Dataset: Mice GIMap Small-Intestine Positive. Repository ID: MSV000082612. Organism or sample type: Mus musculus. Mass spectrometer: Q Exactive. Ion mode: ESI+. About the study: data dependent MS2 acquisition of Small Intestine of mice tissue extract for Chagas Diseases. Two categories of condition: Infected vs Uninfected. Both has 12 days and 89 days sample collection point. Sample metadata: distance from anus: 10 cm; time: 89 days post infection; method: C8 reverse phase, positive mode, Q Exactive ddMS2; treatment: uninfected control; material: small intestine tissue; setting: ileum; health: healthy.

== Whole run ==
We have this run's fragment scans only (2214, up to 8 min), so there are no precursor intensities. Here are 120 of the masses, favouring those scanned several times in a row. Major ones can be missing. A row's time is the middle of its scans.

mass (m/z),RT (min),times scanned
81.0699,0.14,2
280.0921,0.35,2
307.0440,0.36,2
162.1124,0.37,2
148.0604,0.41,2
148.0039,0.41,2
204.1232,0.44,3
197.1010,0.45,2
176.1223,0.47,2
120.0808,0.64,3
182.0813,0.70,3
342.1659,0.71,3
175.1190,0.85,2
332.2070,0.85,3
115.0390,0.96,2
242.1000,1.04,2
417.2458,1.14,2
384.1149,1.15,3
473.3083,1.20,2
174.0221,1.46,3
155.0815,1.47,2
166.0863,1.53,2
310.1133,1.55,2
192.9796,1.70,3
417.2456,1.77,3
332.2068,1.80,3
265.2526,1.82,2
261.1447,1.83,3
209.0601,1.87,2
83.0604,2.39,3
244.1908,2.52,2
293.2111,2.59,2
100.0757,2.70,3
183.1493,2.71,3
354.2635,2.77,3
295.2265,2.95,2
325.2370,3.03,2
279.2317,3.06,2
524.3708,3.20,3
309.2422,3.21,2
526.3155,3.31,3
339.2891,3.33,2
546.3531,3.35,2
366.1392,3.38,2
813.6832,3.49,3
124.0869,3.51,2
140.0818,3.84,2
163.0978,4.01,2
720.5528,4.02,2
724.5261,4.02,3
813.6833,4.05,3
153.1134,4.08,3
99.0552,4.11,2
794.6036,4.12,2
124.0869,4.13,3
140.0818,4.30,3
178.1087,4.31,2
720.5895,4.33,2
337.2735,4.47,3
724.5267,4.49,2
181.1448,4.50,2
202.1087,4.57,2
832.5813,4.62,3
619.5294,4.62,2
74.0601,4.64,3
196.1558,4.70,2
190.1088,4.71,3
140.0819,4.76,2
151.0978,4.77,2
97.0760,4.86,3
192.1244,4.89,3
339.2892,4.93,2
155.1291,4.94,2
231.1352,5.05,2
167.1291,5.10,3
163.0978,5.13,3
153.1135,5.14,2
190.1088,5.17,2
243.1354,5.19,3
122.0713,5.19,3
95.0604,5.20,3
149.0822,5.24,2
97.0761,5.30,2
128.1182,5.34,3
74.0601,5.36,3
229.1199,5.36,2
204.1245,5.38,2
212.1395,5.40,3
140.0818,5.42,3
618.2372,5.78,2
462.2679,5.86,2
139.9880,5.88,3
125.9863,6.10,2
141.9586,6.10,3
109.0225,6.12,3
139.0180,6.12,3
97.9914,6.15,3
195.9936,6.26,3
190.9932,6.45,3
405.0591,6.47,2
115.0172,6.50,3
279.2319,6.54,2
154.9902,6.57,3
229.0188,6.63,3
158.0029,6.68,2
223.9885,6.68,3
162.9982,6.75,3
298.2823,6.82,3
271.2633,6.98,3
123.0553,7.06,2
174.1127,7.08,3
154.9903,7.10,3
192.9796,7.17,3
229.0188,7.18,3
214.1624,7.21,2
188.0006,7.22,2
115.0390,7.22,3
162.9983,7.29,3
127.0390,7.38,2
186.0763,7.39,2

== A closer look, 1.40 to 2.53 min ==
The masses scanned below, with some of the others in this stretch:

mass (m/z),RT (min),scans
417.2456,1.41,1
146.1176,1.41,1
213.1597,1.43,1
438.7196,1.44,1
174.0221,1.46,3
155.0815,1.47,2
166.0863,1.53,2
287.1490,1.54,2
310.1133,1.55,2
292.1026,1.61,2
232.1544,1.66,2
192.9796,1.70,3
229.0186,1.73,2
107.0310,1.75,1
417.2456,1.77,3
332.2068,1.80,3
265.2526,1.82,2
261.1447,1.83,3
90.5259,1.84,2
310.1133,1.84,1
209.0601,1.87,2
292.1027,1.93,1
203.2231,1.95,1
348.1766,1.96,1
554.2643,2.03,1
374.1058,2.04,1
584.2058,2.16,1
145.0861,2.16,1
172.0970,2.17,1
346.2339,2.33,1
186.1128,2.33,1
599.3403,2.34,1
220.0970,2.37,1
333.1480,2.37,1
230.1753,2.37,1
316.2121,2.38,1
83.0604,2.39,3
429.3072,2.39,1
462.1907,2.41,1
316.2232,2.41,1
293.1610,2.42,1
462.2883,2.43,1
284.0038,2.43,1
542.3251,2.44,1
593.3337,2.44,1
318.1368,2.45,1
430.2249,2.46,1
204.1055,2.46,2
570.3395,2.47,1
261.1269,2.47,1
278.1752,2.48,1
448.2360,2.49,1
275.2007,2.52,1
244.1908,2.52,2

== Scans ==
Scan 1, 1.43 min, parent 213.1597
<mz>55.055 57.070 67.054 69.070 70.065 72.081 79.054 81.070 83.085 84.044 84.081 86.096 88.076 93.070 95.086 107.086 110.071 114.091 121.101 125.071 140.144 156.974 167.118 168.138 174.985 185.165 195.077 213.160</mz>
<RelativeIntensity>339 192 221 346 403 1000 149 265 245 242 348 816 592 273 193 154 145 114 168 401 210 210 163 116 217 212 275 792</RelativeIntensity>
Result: Composition C11H21N2O2+; not identified further. Confidence 0.92.
Peak assignments:
m/z 55.055 C4H7+ (loss of C7H14N2O2)
m/z 57.070 C4H9+ (loss of C7H12N2O2)
m/z 67.054 C5H7+ (loss of C6H14N2O2)
m/z 69.070 C5H9+ (loss of C6H12N2O2)
m/z 70.065 C4H8N+ (loss of C7H13NO2)
m/z 72.081 C4H10N+ (loss of C7H11NO2)
m/z 79.054 C6H7+ (loss of C5H14N2O2)
m/z 81.070 C6H9+ (loss of C5H12N2O2)
m/z 83.085 C6H11+ (loss of C5H10N2O2)
m/z 84.044 C4H6NO+ (loss of C7H15NO)
m/z 84.081 C5H10N+ (loss of C6H11NO2)
m/z 86.096 C5H12N+ (loss of C6H9NO2)
m/z 88.076 C4H10NO+ (loss of C7H11NO)
m/z 93.070 C7H9+ (loss of C4H12N2O2)
m/z 95.086 C7H11+ (loss of C4H10N2O2)
m/z 107.086 C8H11+ (loss of C3H10N2O2)
m/z 114.091 C6H12NO+ (loss of C5H9NO)
m/z 121.101 C9H13+ (loss of C2H8N2O2)
m/z 125.071 C6H9N2O+ (loss of C5H12O)
m/z 140.144 C9H18N+ (loss of C2H3NO2)
m/z 167.118 C9H15N2O+ (loss of C2H6O)
m/z 168.138 C10H18NO+ (loss of CH3NO)
m/z 185.165 C10H21N2O+ (loss of CO)
m/z 213.160 C11H21N2O2+ (precursor)

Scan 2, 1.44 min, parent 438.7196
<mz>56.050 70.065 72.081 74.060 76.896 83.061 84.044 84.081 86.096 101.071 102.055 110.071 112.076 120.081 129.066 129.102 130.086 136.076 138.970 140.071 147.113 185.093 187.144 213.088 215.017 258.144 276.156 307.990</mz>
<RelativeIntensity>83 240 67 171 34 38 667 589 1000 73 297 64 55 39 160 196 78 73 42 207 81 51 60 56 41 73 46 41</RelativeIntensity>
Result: Small ions: 147.113 C6H15N2O2+, 140.071 C7H10NO2+, 136.076 C8H10NO+, 130.086 C6H12NO2+, 129.102 C6H13N2O+, 129.066 C5H9N2O2+, 112.076 C6H10NO+, 110.071 C5H8N3+, 102.055 C4H8NO2+, 101.071 C4H9N2O+, 86.096 C5H12N+, 84.081 C5H10N+, 84.044 C4H6NO+, 74.060 C3H8NO+, 72.081 C4H10N+, 70.065 C4H8N+, 56.050 C3H6N+. Often a marker: 86.096 (leucine or isoleucine immonium), 84.081 (lysine or pipecolate immonium), 84.044 (glutamate or glutamine fragment); isomers are possible.

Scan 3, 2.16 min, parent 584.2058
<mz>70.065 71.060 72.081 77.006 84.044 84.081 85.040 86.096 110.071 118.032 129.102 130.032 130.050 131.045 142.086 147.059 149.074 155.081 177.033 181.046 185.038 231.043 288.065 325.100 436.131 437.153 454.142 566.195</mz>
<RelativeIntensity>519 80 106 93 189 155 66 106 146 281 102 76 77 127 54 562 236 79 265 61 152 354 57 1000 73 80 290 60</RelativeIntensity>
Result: Ion C21H38N5O10S2+, likely [M+H]+ of C21H37N5O10S2; structure open. Confidence 0.95.
Chance of each structure for C21H37N5O10S2 [M+H]+:
CC(C)(CO)C(O)C(=O)NCCC(=O)NCCSSCC(NC(=O)CCC(N)C(=O)O)C(=O)NCC(=O)O (in silico) (0.23)
none of these (0.77)
Peak assignments:
m/z 70.065 C4H8N+
m/z 71.060 C3H7N2+
m/z 72.081 C4H10N+
m/z 77.006 C2H5OS+
m/z 84.044 C4H6NO+
m/z 84.081 C5H10N+
m/z 85.040 C3H5N2O+
m/z 86.096 C5H12N+
m/z 110.071 C5H8N3+
m/z 118.032 C4H8NOS+
m/z 129.102 C6H13N2O+
m/z 130.032 C5H8NOS+
m/z 130.050 C5H8NO3+
m/z 131.045 C4H7N2O3+
m/z 142.086 C7H12NO2+
m/z 147.059 C5H11N2OS+
m/z 149.074 C5H13N2OS+
m/z 155.081 C7H11N2O2+
m/z 454.142 C15H28N5O7S2+ (loss of C6H10O3)
m/z 566.195 C21H36N5O9S2+ (loss of H2O)

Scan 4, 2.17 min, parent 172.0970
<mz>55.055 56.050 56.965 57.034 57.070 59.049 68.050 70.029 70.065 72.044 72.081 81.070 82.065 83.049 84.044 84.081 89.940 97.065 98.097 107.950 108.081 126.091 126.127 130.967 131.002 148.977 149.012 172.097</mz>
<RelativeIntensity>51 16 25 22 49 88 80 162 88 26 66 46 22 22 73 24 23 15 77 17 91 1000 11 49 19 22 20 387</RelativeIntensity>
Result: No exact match. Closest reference: 1-Methylpiperidine-2-carboxylic acid, CN1CCCCC1C(=O)O ([M+H]+ 144.1019), shifted by +27.9949 (+CO). Formula C8H13NO3, [M+H]+. The scaffold is a hypothesis.
Peak assignments:
m/z 55.055 C4H7+ (loss of C4H7NO3)
m/z 56.050 C3H6N+ (loss of C5H8O3)
m/z 68.050 C4H6N+ (loss of C4H8O3)
m/z 70.029 C3H4NO+ (loss of C5H10O2)
m/z 70.065 C4H8N+ (loss of C4H6O3)
m/z 72.044 C3H6NO+ (loss of C5H8O2)
m/z 82.065 C5H8N+ (loss of C3H6O3)
m/z 83.049 C5H7O+ (loss of C3H7NO2)
m/z 84.044 C4H6NO+ (loss of C4H8O2)
m/z 98.097 C6H12N+ (loss of C2H2O3)
m/z 126.091 C7H12NO+ (loss of CH2O2)
m/z 172.097 C8H14NO3+ (precursor)

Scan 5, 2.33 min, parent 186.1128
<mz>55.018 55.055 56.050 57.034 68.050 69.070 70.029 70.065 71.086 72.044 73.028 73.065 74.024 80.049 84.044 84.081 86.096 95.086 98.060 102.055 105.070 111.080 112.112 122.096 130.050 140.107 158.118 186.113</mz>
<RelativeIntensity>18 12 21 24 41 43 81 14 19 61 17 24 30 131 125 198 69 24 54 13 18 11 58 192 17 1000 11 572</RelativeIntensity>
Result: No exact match. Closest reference: 2-methyl-2-(piperidin-1-yl)propanoic acid, CC(C)(C(=O)O)N1CCCCC1 ([M+H]+ 172.1332), shifted by +13.9793 (+O -H2). Formula C9H15NO3, [M+H]+. The scaffold is a hypothesis.
Peak assignments:
m/z 55.018 C3H3O+ (loss of C6H13NO2)
m/z 56.050 C3H6N+ (loss of C6H10O3)
m/z 69.070 C5H9+ (loss of C4H7NO3)
m/z 70.029 C3H4NO+ (loss of C6H12O2)
m/z 70.065 C4H8N+ (loss of C5H8O3)
m/z 72.044 C3H6NO+ (loss of C6H10O2)
m/z 73.028 C3H5O2+ (loss of C6H11NO)
m/z 84.044 C4H6NO+ (loss of C5H10O2)
m/z 84.081 C5H10N+ (loss of C4H6O3)
m/z 86.096 C5H12N+ (loss of C4H4O3)
m/z 98.060 C5H8NO+ (loss of C4H8O2)
m/z 140.107 C8H14NO+ (loss of CH2O2)
m/z 186.113 C9H16NO3+ (precursor)

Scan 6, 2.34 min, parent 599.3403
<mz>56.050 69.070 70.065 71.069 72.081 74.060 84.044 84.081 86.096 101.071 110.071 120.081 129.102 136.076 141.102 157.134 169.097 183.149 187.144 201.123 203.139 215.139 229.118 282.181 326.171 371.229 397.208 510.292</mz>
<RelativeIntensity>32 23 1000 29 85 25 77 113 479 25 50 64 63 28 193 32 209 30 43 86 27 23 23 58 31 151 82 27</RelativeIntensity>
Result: Ion C27H47N6O9+, likely [M+H]+ of C27H46N6O9; structure open. Confidence 0.95. Class: Polypeptides.
Peak assignments:
m/z 70.065 C4H8N+
m/z 72.081 C4H10N+
m/z 84.044 C4H6NO+
m/z 84.081 C5H10N+
m/z 86.096 C5H12N+
m/z 110.071 C5H8N3+
m/z 120.081 C8H10N+
m/z 129.102 C6H13N2O+
m/z 141.102 C7H13N2O+
m/z 169.097 C8H13N2O2+
m/z 187.144 C9H19N2O2+
m/z 201.123 C9H17N2O3+
m/z 282.181 C14H24N3O3+
m/z 397.208 C18H29N4O6+

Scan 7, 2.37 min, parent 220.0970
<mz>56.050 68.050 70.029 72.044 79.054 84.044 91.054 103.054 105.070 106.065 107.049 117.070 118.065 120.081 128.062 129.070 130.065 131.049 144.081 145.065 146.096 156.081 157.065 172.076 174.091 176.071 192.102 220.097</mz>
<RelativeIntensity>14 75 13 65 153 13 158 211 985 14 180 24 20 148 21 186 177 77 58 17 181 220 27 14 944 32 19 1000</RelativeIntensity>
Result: Composition C12H14NO3+; not identified further. Confidence 0.99. Class: Carboxylic acids and derivatives.
Peak assignments:
m/z 68.050 C4H6N+ (loss of C8H8O3)
m/z 72.044 C3H6NO+ (loss of C9H8O2)
m/z 79.054 C6H7+ (loss of C6H7NO3)
m/z 91.054 C7H7+ (loss of C5H7NO3)
m/z 103.054 C8H7+ (loss of C4H7NO3)
m/z 105.070 C8H9+ (loss of C4H5NO3)
m/z 107.049 C7H7O+ (loss of C5H7NO2)
m/z 120.081 C8H10N+ (loss of C4H4O3)
m/z 129.070 C10H9+ (loss of C2H5NO3)
m/z 130.065 C9H8N+ (loss of C3H6O3)
m/z 131.049 C9H7O+ (loss of C3H7NO2)
m/z 144.081 C10H10N+ (loss of C2H4O3)
m/z 146.096 C10H12N+ (loss of C2H2O3)
m/z 156.081 C11H10N+ (loss of CH2O2 + H2O)
m/z 174.091 C11H12NO+ (loss of CH2O2)
m/z 220.097 C12H14NO3+ (precursor)

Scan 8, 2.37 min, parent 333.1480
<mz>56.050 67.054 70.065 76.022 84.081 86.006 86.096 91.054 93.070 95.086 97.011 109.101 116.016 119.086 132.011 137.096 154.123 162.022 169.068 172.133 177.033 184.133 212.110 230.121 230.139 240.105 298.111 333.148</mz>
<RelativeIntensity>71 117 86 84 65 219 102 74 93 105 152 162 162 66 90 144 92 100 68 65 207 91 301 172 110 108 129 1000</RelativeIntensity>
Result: Tentative composition C14H25N2O5S+. Confidence 0.84.
Peak assignments:
m/z 56.050 C3H6N+
m/z 67.054 C5H7+
m/z 70.065 C4H8N+
m/z 76.022 C2H6NS+
m/z 84.081 C5H10N+
m/z 86.006 C3H4NS+
m/z 86.096 C5H12N+
m/z 91.054 C7H7+
m/z 93.070 C7H9+
m/z 95.086 C7H11+
m/z 97.011 C5H5S+
m/z 109.101 C8H13+
m/z 116.016 C4H6NOS+
m/z 119.086 C9H11+
m/z 132.011 C4H6NO2S+
m/z 137.096 C9H13O+ (loss of C5H12N2O4S)
m/z 154.123 C9H16NO+ (loss of C5H9NO4S)
m/z 162.022 C5H8NO3S+ (loss of C9H17NO2)
m/z 169.068 C9H13OS+ (loss of C5H12N2O4)
m/z 172.133 C9H18NO2+ (loss of C5H7NO3S)
m/z 184.133 C10H18NO2+ (loss of C4H7NO3S)
m/z 212.110 C11H18NOS+ (loss of C3H7NO4)
m/z 230.121 C11H20NO2S+ (loss of C3H5NO3)
m/z 230.139 C11H20NO4+ (loss of C3H5NOS)
m/z 240.105 C12H18NO2S+ (loss of C2H7NO3)
m/z 298.111 C14H20NO4S+ (loss of H2O + NH3)
m/z 333.148 C14H25N2O5S+ (precursor)

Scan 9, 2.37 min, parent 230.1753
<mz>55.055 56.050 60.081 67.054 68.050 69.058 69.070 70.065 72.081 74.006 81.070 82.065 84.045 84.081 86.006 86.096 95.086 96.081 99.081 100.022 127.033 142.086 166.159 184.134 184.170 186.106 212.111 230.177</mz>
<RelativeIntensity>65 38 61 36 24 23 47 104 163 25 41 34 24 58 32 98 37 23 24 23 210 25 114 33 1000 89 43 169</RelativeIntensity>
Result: Ion C12H24NO3+, likely [M+H]+ of C12H23NO3; structure open. Confidence 0.80. Class: Carboxylic acids and derivatives.
Peak assignments:
m/z 55.055 C4H7+ (loss of C8H17NO3)
m/z 60.081 C3H10N+ (loss of C9H14O3)
m/z 69.070 C5H9+ (loss of C7H15NO3)
m/z 70.065 C4H8N+ (loss of C8H16O3)
m/z 72.081 C4H10N+ (loss of C8H14O3)
m/z 81.070 C6H9+ (loss of C6H15NO3)
m/z 84.081 C5H10N+ (loss of C7H14O3)
m/z 86.096 C5H12N+ (loss of C7H12O3)
m/z 166.159 C11H20N+ (loss of CH2O2 + H2O)
m/z 184.170 C11H22NO+ (loss of CH2O2)
m/z 230.177 C12H24NO3+ (precursor)

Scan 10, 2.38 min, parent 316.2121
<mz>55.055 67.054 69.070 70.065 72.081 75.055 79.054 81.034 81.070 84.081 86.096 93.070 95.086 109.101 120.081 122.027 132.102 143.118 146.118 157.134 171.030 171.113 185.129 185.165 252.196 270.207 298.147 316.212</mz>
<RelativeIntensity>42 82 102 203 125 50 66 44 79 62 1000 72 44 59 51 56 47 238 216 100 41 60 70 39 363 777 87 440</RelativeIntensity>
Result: Ion C16H30NO5+, likely [M+H]+ of C16H29NO5; structure open. Confidence 0.85.
Peak assignments:
m/z 55.055 C4H7+
m/z 67.054 C5H7+
m/z 69.070 C5H9+
m/z 70.065 C4H8N+
m/z 72.081 C4H10N+
m/z 79.054 C6H7+
m/z 81.034 C5H5O+
m/z 81.070 C6H9+
m/z 84.081 C5H10N+
m/z 86.096 C5H12N+
m/z 93.070 C7H9+
m/z 95.086 C7H11+
m/z 109.101 C8H13+
m/z 120.081 C8H10N+
m/z 132.102 C6H14NO2+ (loss of C10H16O3)
m/z 146.118 C7H16NO2+ (loss of C9H14O3)
m/z 252.196 C15H26NO2+ (loss of CH2O2 + H2O)
m/z 270.207 C15H28NO3+ (loss of CH2O2)
m/z 316.212 C16H30NO5+ (precursor)

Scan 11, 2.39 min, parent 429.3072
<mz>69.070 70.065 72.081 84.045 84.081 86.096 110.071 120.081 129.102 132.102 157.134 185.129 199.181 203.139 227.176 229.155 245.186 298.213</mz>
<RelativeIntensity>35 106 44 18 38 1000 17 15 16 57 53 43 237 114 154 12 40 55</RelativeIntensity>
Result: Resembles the [M+H]+ spectrum of isoleucylisoleucyllysine (CCC(C)C(N)C(=O)NC(C(=O)NC(CCCCN)C(=O)O)C(C)CC, m/z 373.2809); the precursor differs by +C3H4O. That gives C21H40N4O5 ([M+H]+). Treat the relationship as a lead only.
Peak assignments:
m/z 70.065 C4H8N+
m/z 72.081 C4H10N+
m/z 84.045 C4H6NO+
m/z 84.081 C5H10N+
m/z 86.096 C5H12N+
m/z 110.071 C5H8N3+
m/z 120.081 C8H10N+
m/z 129.102 C6H13N2O+
m/z 157.134 C8H17N2O+
m/z 185.129 C9H17N2O2+
m/z 199.181 C11H23N2O+
m/z 203.139 C9H19N2O3+
m/z 227.176 C12H23N2O2+
m/z 298.213 C15H28N3O3+ (loss of C6H13NO2)

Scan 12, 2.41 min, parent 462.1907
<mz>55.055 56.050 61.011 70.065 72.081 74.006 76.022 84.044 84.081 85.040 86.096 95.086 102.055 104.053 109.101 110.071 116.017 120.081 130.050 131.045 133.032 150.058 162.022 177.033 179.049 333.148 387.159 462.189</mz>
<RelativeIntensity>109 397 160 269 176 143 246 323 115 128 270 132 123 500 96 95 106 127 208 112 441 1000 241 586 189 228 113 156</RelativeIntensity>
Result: Ion C19H32N3O8S+, likely [M+H]+ of C19H31N3O8S; structure open. Confidence 0.76. Class: Carboxylic acids and derivatives.
Chance of each structure for C19H31N3O8S [M+H]+:
CCCCCC=CC(SCC(NC(=O)CCC(N)C(=O)O)C(=O)NCC(=O)O)C(=O)O (in silico) (0.07)
CCCCCC(C=O)C(C=O)SCC(NC(=O)CCC(N)C(=O)O)C(=O)NCC(=O)O (in silico) (0.03)
none of these (0.90)
Peak assignments:
m/z 55.055 C4H7+
m/z 56.050 C3H6N+
m/z 61.011 C2H5S+
m/z 70.065 C4H8N+
m/z 72.081 C4H10N+
m/z 74.006 C2H4NS+
m/z 76.022 C2H6NS+
m/z 84.044 C4H6NO+
m/z 84.081 C5H10N+
m/z 85.040 C3H5N2O+
m/z 86.096 C5H12N+
m/z 95.086 C7H11+
m/z 102.055 C4H8NO2+
m/z 104.053 C4H10NS+
m/z 109.101 C8H13+
m/z 110.071 C5H8N3+
m/z 116.017 C4H6NOS+
m/z 120.081 C8H10N+
m/z 130.050 C5H8NO3+
m/z 131.045 C4H7N2O3+
m/z 133.032 C5H9O2S+
m/z 150.058 C5H12NO2S+
m/z 162.022 C5H8NO3S+
m/z 333.148 C14H25N2O5S+ (loss of C5H7NO3)
m/z 387.159 C17H27N2O6S+ (loss of C2H5NO2)
m/z 462.189 C19H32N3O8S+ (precursor)

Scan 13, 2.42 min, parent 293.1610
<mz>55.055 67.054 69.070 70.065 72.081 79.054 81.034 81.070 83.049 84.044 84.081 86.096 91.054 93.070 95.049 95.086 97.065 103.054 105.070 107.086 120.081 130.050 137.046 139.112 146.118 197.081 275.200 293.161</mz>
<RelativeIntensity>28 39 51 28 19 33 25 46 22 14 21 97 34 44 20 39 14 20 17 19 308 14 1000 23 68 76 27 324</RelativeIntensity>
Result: Formula candidates: C14H21N4O3+, score 0.90. The first would be C14H20N4O3 as [M+H]+. Under C14H21N4O3+: assigned product ions: 146.118 C7H16NO2+, 137.046 C5H5N4O+, 120.081 C8H10N+, 93.070 C7H9+, 86.096 C5H12N+, 81.070 C6H9+, 69.070 C5H9+.

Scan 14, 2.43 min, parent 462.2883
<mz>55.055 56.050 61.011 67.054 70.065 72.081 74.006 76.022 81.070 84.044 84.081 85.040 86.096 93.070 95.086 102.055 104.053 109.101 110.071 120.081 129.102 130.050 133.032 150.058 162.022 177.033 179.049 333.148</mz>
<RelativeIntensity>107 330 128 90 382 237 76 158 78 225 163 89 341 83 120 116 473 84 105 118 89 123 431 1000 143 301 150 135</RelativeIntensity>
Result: Formula candidates: C23H44NO6S+, score 0.57. The first would be C23H43NO6S as [M+H]+. Under C23H44NO6S+: assigned ions: 179.049 C13H7O+, 162.022 C5H8NO3S+, 150.058 C5H12NO2S+, 133.032 C5H9O2S+, 130.050 C5H8NO3+, 120.081 C8H10N+, 109.101 C8H13+, 104.053 C4H10NS+, 102.055 C4H8NO2+, 95.086 C7H11+, 93.070 C7H9+, 86.096 C5H12N+, 84.081 C5H10N+, 84.044 C4H6NO+, 81.070 C6H9+, 76.022 C2H6NS+, 74.006 C2H4NS+, 72.081 C4H10N+, 70.065 C4H8N+, 67.054 C5H7+, 61.011 C2H5S+, 56.050 C3H6N+, 55.055 C4H7+.

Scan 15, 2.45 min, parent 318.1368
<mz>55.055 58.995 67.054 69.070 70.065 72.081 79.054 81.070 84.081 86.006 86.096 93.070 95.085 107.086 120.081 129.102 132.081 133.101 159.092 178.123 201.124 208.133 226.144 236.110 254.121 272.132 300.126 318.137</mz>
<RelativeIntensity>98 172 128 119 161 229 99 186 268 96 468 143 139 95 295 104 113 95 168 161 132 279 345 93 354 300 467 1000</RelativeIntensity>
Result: Ion C14H24NO5S+, likely [M+H]+ of C14H23NO5S; structure open. Confidence 0.75.
Peak assignments:
m/z 55.055 C4H7+
m/z 58.995 C2H3S+
m/z 67.054 C5H7+
m/z 69.070 C5H9+
m/z 70.065 C4H8N+
m/z 72.081 C4H10N+
m/z 79.054 C6H7+
m/z 81.070 C6H9+
m/z 84.081 C5H10N+
m/z 86.006 C3H4NS+
m/z 86.096 C5H12N+
m/z 93.070 C7H9+
m/z 95.085 C7H11+
m/z 107.086 C8H11+
m/z 120.081 C8H10N+ (loss of C6H14O5S)
m/z 132.081 C9H10N+
m/z 133.101 C10H13+ (loss of C4H11NO5S)
m/z 178.123 C11H16NO+ (loss of C3H8O4S)
m/z 208.133 C12H18NO2+ (loss of C2H6O3S)
m/z 226.144 C12H20NO3+ (loss of C2H4O2S)
m/z 236.110 C13H18NOS+
m/z 254.121 C13H20NO2S+ (loss of CH2O2 + H2O)
m/z 272.132 C13H22NO3S+ (loss of CH2O2)
m/z 300.126 C14H22NO4S+ (loss of H2O)
m/z 318.137 C14H24NO5S+ (precursor)

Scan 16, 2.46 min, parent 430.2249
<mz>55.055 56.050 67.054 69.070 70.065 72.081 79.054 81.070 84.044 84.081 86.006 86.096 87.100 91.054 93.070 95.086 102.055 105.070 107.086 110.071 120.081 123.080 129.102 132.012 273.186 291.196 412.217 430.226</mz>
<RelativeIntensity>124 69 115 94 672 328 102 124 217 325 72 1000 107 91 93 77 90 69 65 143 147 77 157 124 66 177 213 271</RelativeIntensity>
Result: Formula candidates: C21H36NO6S+, score 0.52; C24H33ClN3O2+, score 0.10. Under C21H36NO6S+: fragment formulas: 412.217 C21H34NO5S+, 291.196 C18H27O3+, 132.012 C4H6NO2S+, 123.080 C8H11O+, 120.081 C8H10N+, 107.086 C8H11+, 105.070 C8H9+, 102.055 C4H8NO2+, 95.086 C7H11+, 93.070 C7H9+, 91.054 C7H7+, 86.096 C5H12N+, 86.006 C3H4NS+, 84.081 C5H10N+, 84.044 C4H6NO+, 81.070 C6H9+, 79.054 C6H7+, 72.081 C4H10N+, 70.065 C4H8N+, 69.070 C5H9+, 67.054 C5H7+, 56.050 C3H6N+, 55.055 C4H7+.

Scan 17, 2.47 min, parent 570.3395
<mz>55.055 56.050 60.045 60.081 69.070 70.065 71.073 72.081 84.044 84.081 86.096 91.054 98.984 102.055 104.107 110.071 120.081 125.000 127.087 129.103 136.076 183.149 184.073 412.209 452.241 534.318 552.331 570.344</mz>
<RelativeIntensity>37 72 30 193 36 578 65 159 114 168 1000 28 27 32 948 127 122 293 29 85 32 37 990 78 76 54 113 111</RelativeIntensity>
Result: A weak lead: LPC 18:1;O3, C26H52NO10P, [M+H]+. Confidence 0.88.
Peak assignments:
m/z 56.050 C3H6N+
m/z 60.081 C3H10N+
m/z 70.065 C4H8N+
m/z 72.081 C4H10N+
m/z 84.044 C4H6NO+
m/z 84.081 C5H10N+
m/z 86.096 C5H12N+
m/z 104.107 C5H14NO+
m/z 120.081 C8H10N+
m/z 125.000 C2H6O4P+
m/z 184.073 C5H15NO4P+
m/z 412.209 C17H35NO8P+ (loss of C9H18O2)
m/z 452.241 C20H39NO8P+ (loss of C6H14O2)
m/z 534.318 C26H49NO8P+ (loss of 2 H2O)
m/z 552.331 C26H51NO9P+ (loss of H2O)
m/z 570.344 C26H53NO10P+ (precursor)

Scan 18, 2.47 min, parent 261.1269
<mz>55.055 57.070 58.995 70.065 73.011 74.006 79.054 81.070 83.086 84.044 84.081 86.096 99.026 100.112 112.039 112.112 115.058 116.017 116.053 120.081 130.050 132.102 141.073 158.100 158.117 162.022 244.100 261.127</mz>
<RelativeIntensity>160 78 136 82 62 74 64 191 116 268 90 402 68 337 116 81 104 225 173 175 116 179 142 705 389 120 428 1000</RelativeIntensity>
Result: Composition C11H21N2O3S+; not identified further. Confidence 0.93. Class: Carboxylic acids and derivatives.
Peak assignments:
m/z 55.055 C4H7+
m/z 57.070 C4H9+
m/z 58.995 C2H3S+
m/z 70.065 C4H8N+ (loss of C7H13NO3S)
m/z 73.011 C3H5S+ (loss of C8H16N2O3)
m/z 74.006 C2H4NS+ (loss of C9H17NO3)
m/z 79.054 C6H7+ (loss of C5H14N2O3S)
m/z 81.070 C6H9+ (loss of C5H12N2O3S)
m/z 83.086 C6H11+ (loss of C5H10N2O3S)
m/z 84.044 C4H6NO+ (loss of C7H15NO2S)
m/z 84.081 C5H10N+ (loss of C6H11NO3S)
m/z 86.096 C5H12N+ (loss of C6H9NO3S)
m/z 99.026 C5H7S+ (loss of C6H14N2O3)
m/z 100.112 C6H14N+ (loss of C5H7NO3S)
m/z 112.039 C5H6NO2+ (loss of C6H15NOS)
m/z 112.112 C7H14N+ (loss of C4H7NO3S)
m/z 115.058 C6H11S+ (loss of C5H10N2O3)
m/z 116.017 C4H6NOS+ (loss of C7H15NO2)
m/z 116.053 C5H10NS+ (loss of C6H11NO3)
m/z 120.081 C8H10N+
m/z 130.050 C5H8NO3+ (loss of C6H13NS)
m/z 132.102 C6H14NO2+ (loss of C5H7NOS)
m/z 141.073 C8H13S+ (loss of C3H8N2O3)
m/z 158.100 C8H16NS+ (loss of C3H5NO3)
m/z 158.117 C8H16NO2+ (loss of C3H5NOS)
m/z 162.022 C5H8NO3S+ (loss of C6H13N)
m/z 244.100 C11H18NO3S+ (loss of NH3)
m/z 261.127 C11H21N2O3S+ (precursor)

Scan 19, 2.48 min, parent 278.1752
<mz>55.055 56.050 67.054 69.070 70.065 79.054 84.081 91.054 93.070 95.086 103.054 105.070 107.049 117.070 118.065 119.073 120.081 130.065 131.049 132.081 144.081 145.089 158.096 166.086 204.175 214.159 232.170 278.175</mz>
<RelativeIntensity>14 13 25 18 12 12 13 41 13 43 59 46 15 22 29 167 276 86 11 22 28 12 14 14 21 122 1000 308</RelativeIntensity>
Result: Ion C16H24NO3+, likely [M+H]+ of C16H23NO3; structure open. Confidence 0.99. Class: Carboxylic acids and derivatives.
Chance of each structure for C16H23NO3 [M+H]+:
CCCCCC(=O)CNC(Cc1ccccc1)C(=O)O (in silico) (0.18)
none of these (0.82)
Peak assignments:
m/z 91.054 C7H7+ (loss of C9H17NO3)
m/z 95.086 C7H11+ (loss of C9H13NO3)
m/z 103.054 C8H7+ (loss of C8H17NO3)
m/z 105.070 C8H9+ (loss of C8H15NO3)
m/z 119.073 C8H9N+•
m/z 120.081 C8H10N+ (loss of C8H14O3)
m/z 130.065 C9H8N+ (loss of C7H16O3)
m/z 214.159 C15H20N+ (loss of CH2O2 + H2O)
m/z 232.170 C15H22NO+ (loss of CH2O2)
m/z 278.175 C16H24NO3+ (precursor)

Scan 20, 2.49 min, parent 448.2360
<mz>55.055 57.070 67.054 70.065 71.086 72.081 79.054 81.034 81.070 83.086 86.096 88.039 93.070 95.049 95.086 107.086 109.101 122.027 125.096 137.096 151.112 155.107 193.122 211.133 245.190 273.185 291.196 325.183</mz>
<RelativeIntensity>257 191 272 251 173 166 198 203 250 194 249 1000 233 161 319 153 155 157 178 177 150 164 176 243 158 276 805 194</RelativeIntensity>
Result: Formula candidates: C21H38NO7S+, score 0.82. Under C21H38NO7S+: fragment formulas: 325.183 C18H29O3S+, 291.196 C18H27O3+, 273.185 C18H25O2+, 245.190 C17H25O+, 211.133 C12H19O3+, 193.122 C12H17O2+, 155.107 C9H15O2+, 151.112 C10H15O+, 137.096 C9H13O+, 125.096 C8H13O+, 122.027 C3H8NO2S+, 109.101 C8H13+, 107.086 C8H11+, 95.086 C7H11+, 95.049 C6H7O+, 93.070 C7H9+, 88.039 C3H6NO2+, 86.096 C5H12N+, 83.086 C6H11+, 81.070 C6H9+, 81.034 C5H5O+, 79.054 C6H7+, 72.081 C4H10N+, 71.086 C5H11+, 70.065 C4H8N+, 67.054 C5H7+, 57.070 C4H9+, 55.055 C4H7+.

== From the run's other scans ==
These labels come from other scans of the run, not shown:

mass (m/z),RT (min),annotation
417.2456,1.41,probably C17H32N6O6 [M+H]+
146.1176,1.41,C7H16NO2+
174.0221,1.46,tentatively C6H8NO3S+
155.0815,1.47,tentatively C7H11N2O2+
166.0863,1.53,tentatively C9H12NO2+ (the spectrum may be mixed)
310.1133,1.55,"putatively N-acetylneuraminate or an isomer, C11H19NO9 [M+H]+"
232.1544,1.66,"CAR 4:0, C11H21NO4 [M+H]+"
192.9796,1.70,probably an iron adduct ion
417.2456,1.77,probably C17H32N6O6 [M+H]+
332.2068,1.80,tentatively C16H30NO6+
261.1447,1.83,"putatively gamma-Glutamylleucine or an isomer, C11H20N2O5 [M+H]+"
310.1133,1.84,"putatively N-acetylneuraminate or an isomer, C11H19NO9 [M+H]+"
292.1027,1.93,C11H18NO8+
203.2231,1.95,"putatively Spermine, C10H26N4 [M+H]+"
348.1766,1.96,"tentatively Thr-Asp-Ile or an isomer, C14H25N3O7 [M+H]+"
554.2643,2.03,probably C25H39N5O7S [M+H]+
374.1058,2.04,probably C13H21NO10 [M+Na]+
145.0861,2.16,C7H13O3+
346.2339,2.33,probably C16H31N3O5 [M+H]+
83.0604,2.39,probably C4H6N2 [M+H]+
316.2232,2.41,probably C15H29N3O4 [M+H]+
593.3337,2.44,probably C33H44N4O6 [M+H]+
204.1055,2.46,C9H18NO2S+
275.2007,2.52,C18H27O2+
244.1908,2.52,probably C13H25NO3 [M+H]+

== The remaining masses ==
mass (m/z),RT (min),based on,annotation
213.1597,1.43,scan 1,C11H21N2O2+
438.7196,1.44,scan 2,no label
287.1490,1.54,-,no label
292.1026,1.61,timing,probably [M+H-H2O]+ of the molecule that gives 310.1133 (putatively N-acetylneuraminate or an isomer)
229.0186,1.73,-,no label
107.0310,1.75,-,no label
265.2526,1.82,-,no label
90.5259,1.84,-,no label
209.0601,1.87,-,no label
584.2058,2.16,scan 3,probably C21H37N5O10S2 [M+H]+
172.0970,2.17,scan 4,probably C8H13NO3 [M+H]+
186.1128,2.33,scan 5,probably C9H15NO3 [M+H]+
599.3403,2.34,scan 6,probably C27H46N6O9 [M+H]+
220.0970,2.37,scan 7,C12H14NO3+
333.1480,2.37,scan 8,tentatively C14H25N2O5S+
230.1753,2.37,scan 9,probably C12H23NO3 [M+H]+
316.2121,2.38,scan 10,probably C16H29NO5 [M+H]+
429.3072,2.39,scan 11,probably C21H40N4O5 [M+H]+
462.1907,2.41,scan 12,probably C19H31N3O8S [M+H]+
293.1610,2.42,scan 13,no label
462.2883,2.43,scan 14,no label
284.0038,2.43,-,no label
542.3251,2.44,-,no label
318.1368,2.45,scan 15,probably C14H23NO5S [M+H]+
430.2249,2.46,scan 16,no label
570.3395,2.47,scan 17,"tentatively LPC 18:1;O3, C26H52NO10P [M+H]+"
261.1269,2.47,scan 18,C11H21N2O3S+
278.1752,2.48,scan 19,probably C16H23NO3 [M+H]+
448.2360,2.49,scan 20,no label

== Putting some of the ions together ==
- At 1.55 min, 2 masses probably come from one molecule, putatively N-acetylneuraminate or an isomer (C11H19NO9): 310.1133 [M+H]+ and 292.1026 [M+H-H2O]+.